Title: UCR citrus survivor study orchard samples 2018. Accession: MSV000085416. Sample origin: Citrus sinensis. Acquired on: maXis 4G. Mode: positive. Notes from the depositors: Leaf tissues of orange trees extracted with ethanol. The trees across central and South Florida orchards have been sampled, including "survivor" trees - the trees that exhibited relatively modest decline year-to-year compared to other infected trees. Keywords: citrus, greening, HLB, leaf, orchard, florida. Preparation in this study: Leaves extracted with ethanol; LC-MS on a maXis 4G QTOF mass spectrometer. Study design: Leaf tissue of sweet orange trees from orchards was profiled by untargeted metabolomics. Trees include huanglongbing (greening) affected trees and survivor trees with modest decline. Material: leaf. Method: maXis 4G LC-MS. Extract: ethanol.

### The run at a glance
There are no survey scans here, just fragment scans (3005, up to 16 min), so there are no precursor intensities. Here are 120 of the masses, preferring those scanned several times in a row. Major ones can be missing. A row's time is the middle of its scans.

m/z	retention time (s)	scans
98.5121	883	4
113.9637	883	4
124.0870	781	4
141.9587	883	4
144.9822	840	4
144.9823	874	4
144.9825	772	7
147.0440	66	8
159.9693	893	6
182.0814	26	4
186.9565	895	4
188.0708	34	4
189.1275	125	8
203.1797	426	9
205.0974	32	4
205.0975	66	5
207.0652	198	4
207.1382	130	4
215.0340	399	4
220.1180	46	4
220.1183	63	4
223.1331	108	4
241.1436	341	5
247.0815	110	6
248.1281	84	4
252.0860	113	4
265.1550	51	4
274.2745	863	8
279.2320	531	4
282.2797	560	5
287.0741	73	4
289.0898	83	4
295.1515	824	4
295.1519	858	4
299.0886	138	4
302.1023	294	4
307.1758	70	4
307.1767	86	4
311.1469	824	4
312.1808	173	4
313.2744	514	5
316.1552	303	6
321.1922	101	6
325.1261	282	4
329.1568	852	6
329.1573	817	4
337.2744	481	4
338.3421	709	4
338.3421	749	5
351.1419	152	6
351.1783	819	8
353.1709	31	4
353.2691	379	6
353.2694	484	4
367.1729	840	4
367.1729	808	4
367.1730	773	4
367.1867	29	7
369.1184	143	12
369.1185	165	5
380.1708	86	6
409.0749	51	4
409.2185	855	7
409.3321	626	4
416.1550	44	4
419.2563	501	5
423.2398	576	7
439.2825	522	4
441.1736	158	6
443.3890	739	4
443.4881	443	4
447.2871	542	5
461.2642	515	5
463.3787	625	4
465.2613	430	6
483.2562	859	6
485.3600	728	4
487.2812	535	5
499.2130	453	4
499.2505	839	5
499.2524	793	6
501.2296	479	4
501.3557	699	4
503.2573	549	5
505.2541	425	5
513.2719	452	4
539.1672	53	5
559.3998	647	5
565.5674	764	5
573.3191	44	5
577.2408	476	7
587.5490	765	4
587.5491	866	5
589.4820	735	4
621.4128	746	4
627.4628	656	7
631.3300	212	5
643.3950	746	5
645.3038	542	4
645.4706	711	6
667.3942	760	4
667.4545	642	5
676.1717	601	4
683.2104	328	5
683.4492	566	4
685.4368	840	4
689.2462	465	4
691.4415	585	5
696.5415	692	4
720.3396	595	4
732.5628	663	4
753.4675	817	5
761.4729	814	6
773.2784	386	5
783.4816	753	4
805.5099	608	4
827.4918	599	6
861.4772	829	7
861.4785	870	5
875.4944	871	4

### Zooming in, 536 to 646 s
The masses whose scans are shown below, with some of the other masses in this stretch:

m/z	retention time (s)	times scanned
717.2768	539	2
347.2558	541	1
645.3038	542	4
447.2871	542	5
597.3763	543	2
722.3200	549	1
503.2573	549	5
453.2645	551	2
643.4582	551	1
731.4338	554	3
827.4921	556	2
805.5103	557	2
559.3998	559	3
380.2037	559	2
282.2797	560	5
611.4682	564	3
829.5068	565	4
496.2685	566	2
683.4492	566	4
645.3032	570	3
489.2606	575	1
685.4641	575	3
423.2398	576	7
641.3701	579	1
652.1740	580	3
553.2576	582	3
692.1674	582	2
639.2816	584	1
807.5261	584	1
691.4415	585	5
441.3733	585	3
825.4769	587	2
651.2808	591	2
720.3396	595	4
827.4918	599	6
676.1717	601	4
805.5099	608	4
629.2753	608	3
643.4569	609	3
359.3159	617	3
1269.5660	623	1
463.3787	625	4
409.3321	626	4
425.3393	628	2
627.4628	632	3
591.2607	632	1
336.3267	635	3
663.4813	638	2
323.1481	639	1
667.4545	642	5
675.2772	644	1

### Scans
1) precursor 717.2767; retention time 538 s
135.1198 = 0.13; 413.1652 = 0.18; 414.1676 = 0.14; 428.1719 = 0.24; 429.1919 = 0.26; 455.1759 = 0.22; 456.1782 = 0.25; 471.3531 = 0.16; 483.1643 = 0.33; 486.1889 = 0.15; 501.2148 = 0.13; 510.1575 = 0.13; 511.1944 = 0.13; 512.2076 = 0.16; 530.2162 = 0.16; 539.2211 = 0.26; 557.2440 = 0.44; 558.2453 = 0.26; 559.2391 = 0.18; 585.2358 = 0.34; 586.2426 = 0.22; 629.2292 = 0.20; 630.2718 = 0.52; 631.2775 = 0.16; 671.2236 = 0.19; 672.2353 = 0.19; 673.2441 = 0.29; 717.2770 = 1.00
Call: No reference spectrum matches. Tentative formulas, best first: C37H41N4O11+, score 0.13. Neutral losses: C5H8O4 to 585.2358.

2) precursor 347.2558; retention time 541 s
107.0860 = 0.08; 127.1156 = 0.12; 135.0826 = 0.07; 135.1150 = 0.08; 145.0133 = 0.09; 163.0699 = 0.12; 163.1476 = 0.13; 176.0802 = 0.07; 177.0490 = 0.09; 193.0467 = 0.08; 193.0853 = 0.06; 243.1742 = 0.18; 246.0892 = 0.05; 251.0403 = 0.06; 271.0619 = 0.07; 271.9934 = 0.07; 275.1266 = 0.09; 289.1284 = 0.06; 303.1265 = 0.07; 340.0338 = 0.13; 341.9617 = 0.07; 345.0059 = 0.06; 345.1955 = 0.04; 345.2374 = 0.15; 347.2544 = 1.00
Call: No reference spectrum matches. Formula: undetermined. By mass alone: 163.1476 C12H19+, 145.0133 C5H5O5+, 107.0860 C8H11+.

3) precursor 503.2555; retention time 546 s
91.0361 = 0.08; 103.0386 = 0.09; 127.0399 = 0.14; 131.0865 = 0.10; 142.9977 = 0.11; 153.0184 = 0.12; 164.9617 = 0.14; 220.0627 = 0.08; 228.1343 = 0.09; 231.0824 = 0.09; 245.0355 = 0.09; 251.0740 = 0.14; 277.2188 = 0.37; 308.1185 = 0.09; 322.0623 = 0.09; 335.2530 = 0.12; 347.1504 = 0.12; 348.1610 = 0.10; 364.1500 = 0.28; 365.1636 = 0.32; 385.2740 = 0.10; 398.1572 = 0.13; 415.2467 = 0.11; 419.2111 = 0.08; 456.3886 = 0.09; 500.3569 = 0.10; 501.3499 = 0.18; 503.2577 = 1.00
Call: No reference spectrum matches. Formula: undetermined. By mass alone: 142.9977 C5H3O5+, 103.0386 C4H7O3+.

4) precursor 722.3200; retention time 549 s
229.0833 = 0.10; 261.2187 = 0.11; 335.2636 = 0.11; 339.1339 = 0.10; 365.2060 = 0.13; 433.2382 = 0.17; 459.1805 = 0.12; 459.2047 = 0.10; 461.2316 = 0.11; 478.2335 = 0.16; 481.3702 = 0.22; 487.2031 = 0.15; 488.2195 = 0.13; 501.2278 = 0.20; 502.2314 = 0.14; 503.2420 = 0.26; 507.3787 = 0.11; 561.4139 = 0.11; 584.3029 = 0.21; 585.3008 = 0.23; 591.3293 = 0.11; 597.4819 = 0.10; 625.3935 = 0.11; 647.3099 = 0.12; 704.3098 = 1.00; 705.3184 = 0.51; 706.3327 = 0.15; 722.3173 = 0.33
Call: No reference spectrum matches. Tentative formulas, best first: C40H49KN3O7+, score 0.15; C39H49ClN3O8+, score 0.11. Neutral losses: H2O to 704.3098.

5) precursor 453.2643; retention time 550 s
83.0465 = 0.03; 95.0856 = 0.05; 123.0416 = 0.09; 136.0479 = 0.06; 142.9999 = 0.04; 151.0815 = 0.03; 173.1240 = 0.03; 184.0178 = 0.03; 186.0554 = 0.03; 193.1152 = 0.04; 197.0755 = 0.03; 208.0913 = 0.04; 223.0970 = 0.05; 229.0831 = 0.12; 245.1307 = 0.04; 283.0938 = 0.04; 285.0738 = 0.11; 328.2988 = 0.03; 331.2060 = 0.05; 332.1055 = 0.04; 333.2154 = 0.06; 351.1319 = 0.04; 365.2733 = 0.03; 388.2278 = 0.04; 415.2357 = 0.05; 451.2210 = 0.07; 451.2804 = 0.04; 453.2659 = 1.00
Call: Tentative composition C28H37O5+. A better scan would help confirm this.

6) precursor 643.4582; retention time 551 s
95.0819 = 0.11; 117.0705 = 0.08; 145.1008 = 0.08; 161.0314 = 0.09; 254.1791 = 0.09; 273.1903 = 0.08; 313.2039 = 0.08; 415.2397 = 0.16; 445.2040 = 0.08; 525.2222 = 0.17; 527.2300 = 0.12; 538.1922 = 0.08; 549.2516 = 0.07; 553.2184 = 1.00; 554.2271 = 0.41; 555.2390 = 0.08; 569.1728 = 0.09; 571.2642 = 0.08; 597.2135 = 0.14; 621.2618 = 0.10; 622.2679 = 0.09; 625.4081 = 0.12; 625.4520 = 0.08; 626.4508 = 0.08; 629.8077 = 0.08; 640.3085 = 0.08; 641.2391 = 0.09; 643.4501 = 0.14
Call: Tentative composition C39H63O7+. A better scan would help confirm this. Much of the strong signal is not assigned to this ion.

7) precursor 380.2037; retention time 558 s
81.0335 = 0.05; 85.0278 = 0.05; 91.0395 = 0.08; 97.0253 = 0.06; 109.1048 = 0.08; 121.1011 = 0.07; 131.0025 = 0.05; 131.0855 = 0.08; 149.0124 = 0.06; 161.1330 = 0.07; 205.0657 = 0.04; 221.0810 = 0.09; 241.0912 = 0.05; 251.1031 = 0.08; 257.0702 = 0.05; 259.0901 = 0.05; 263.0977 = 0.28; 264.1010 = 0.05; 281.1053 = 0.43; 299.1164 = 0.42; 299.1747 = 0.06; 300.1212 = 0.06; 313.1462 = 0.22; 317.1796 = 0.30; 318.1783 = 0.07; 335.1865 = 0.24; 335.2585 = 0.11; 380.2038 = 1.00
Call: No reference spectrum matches. Formula: undetermined. By mass alone: 161.1330 C12H17+, 131.0855 C10H11+, 121.1011 C9H13+, 91.0395 C3H7O3+, 85.0278 C4H5O2+.

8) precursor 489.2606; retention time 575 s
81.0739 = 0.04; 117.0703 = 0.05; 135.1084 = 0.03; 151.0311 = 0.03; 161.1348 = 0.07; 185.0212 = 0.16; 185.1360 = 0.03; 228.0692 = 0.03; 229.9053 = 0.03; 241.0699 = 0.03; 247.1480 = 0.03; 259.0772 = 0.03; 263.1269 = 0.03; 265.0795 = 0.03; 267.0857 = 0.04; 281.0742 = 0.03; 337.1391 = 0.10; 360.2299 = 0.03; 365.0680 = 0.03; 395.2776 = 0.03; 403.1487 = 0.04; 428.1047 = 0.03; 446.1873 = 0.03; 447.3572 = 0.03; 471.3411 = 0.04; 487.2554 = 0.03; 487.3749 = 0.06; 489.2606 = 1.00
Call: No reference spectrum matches. Formula: undetermined. By mass alone: 117.0703 C9H9+.

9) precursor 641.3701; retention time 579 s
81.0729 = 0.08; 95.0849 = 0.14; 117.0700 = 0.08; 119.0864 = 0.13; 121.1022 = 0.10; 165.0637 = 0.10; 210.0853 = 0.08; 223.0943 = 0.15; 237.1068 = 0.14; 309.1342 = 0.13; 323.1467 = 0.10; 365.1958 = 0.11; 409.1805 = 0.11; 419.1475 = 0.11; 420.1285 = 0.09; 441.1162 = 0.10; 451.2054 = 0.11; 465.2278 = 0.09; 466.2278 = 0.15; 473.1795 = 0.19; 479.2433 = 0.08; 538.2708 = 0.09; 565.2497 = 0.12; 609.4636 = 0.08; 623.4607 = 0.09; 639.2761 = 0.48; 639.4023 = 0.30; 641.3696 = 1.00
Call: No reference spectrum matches. Formula: undetermined. By mass alone: 117.0700 C9H9+, 95.0849 C7H11+.

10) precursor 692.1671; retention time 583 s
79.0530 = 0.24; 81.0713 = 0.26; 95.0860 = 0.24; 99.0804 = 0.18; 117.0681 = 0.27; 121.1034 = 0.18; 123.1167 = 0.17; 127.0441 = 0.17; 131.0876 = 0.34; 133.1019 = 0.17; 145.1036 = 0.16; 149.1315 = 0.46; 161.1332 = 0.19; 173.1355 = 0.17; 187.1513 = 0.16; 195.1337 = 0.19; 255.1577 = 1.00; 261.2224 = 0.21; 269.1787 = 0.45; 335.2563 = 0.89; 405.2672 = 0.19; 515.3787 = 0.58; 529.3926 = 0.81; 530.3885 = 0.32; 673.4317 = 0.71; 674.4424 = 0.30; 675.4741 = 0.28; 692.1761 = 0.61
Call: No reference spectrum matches. Formula: undetermined. By mass alone: 123.1167 C9H15+, 99.0804 C6H11O+, 95.0860 C7H11+.

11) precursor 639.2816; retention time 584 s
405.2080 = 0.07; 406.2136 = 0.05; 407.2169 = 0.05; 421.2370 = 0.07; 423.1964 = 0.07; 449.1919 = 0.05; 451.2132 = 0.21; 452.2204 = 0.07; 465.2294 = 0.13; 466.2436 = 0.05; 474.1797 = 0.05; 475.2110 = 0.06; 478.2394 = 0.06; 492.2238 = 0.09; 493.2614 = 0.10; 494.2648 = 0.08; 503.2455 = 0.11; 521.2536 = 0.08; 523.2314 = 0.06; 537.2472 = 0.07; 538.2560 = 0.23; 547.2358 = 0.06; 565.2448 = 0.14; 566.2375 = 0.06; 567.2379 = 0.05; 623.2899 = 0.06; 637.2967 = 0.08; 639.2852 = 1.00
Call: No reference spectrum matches. Tentative formulas, best first: C36H39N4O7+, score 0.12.

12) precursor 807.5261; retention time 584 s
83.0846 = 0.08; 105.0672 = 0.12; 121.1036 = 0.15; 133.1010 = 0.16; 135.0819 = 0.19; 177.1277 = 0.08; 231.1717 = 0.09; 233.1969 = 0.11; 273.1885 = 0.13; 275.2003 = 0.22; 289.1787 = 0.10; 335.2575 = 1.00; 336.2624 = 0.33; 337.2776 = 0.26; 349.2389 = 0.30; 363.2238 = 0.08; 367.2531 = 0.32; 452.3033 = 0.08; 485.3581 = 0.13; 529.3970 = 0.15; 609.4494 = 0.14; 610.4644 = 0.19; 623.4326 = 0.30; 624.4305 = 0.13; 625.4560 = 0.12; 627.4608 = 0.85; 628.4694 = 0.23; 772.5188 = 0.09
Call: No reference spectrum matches. Formula: undetermined. Neutral losses: C6H12O6 to 627.4608. By mass alone: 133.1010 C10H13+.

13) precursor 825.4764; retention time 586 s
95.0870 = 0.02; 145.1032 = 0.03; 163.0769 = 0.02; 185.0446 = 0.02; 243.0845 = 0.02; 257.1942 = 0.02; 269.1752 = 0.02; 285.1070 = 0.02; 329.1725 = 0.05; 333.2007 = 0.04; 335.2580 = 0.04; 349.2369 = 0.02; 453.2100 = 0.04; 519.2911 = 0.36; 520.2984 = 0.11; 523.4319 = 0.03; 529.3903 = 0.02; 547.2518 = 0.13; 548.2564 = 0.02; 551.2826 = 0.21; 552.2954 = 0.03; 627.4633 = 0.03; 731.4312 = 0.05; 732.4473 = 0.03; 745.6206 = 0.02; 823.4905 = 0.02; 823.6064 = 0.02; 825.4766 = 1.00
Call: Tentative composition C45H70NaO12+. (p = 0.58).
Chance of each structure for C45H70O12 [M+Na]+:
- 31% arabidopside B, CCC=CCC1C(=O)C=CC1CCCCCCCC(=O)OCC(COC1OC(CO)C(O)C(O)C1O)OC(=O)CCCCCCCC1C=CC(=O)C1CC=CCC
- 69% something else

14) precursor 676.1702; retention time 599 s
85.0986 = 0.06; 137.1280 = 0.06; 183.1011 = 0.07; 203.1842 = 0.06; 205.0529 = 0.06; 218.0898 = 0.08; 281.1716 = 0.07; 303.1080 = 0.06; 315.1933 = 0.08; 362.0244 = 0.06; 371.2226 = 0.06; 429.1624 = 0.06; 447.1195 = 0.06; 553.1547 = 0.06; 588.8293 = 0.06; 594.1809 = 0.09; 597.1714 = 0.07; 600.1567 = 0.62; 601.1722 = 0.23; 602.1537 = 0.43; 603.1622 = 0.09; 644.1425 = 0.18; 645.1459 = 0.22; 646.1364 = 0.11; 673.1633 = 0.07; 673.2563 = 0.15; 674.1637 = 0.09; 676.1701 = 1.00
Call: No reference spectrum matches. Formula: undetermined. Neutral losses: CH4O to 644.1425.

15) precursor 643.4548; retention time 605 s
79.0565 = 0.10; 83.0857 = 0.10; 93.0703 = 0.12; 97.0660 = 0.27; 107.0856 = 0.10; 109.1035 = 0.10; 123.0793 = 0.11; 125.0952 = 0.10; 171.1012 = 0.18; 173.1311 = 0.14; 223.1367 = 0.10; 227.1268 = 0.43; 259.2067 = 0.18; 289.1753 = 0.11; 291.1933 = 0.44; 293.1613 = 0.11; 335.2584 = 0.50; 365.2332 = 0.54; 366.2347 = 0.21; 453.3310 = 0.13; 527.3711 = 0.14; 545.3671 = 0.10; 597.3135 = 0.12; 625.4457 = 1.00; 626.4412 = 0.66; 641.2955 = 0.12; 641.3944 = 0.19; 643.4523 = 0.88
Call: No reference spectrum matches. Formula: undetermined. By mass alone: 171.1012 C9H15O3+, 107.0856 C8H11+, 93.0703 C7H9+, 83.0857 C6H11+.

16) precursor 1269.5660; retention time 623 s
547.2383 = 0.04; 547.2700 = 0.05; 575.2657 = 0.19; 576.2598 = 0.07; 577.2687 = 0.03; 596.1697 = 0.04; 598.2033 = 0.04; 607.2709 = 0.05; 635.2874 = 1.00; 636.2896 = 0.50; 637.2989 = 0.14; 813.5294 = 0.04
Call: Tentative composition C74H77N8O12+. Another ion of the same compound would help confirm this. Much of the strong signal is not assigned to this ion.

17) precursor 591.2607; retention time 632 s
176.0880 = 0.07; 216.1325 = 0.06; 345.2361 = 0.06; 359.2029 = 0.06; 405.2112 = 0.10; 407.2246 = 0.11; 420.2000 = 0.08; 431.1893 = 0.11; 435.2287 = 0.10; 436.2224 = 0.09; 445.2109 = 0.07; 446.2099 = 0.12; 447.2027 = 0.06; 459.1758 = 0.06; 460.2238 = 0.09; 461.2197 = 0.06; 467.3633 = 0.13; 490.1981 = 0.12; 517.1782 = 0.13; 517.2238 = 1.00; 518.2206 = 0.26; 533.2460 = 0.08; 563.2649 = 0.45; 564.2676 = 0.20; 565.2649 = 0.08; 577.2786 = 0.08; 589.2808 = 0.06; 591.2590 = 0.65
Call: Tentative composition C35H35N4O5+. (p = 0.57)

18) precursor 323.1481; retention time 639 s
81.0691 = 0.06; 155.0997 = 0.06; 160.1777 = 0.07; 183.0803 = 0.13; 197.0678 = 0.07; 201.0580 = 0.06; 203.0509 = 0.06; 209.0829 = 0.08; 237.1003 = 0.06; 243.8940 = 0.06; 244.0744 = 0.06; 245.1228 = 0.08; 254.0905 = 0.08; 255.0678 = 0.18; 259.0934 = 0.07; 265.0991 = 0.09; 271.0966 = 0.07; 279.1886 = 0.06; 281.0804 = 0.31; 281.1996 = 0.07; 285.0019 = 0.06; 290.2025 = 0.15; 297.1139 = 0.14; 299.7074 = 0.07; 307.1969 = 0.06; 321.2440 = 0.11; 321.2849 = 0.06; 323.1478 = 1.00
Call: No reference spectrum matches. Formula: undetermined.

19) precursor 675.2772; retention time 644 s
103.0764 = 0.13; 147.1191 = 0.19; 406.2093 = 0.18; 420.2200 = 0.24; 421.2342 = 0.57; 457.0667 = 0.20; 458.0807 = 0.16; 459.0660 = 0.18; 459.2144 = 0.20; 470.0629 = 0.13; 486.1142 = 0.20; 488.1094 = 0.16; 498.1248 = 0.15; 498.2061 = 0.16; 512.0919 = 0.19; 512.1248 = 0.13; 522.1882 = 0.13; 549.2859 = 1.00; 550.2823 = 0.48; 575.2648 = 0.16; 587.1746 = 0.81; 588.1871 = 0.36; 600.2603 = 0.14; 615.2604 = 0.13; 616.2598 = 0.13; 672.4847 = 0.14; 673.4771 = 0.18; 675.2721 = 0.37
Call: Tentative composition C37H40N4NaO7+. Another ion of the same compound would help confirm this. (p = 0.77)

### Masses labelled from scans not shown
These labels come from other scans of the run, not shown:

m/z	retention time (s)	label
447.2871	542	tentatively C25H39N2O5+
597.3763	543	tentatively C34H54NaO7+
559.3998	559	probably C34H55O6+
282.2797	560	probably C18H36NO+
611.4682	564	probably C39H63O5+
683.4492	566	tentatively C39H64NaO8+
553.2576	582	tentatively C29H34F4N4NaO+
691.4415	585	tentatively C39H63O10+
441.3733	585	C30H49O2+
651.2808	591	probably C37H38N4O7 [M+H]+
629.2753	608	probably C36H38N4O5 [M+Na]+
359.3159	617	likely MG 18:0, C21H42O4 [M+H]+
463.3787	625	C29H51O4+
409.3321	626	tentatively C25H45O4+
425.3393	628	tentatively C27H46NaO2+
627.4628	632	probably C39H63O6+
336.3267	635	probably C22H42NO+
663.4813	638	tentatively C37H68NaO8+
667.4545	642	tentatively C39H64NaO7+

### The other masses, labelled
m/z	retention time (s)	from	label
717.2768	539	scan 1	not assigned
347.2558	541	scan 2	not assigned
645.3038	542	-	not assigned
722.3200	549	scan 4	not assigned
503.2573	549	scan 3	not assigned
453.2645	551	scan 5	tentatively C28H37O5+
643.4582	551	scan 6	tentatively C39H63O7+ (the spectrum may be mixed)
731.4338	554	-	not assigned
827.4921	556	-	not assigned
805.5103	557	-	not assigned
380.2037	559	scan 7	not assigned
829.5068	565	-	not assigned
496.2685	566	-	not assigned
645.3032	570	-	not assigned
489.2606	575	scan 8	not assigned
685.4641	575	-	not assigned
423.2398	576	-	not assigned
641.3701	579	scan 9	not assigned
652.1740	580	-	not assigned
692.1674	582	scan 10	not assigned
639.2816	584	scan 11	not assigned
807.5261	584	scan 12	not assigned
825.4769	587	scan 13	tentatively C45H70NaO12+
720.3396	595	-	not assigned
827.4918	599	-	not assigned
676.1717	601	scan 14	not assigned
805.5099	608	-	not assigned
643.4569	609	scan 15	not assigned
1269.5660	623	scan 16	tentatively C74H77N8O12+ (the spectrum may be mixed)
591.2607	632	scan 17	tentatively C35H35N4O5+
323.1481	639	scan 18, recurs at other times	not assigned (perhaps background, or a peak's tail)
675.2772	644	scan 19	tentatively C37H40N4NaO7+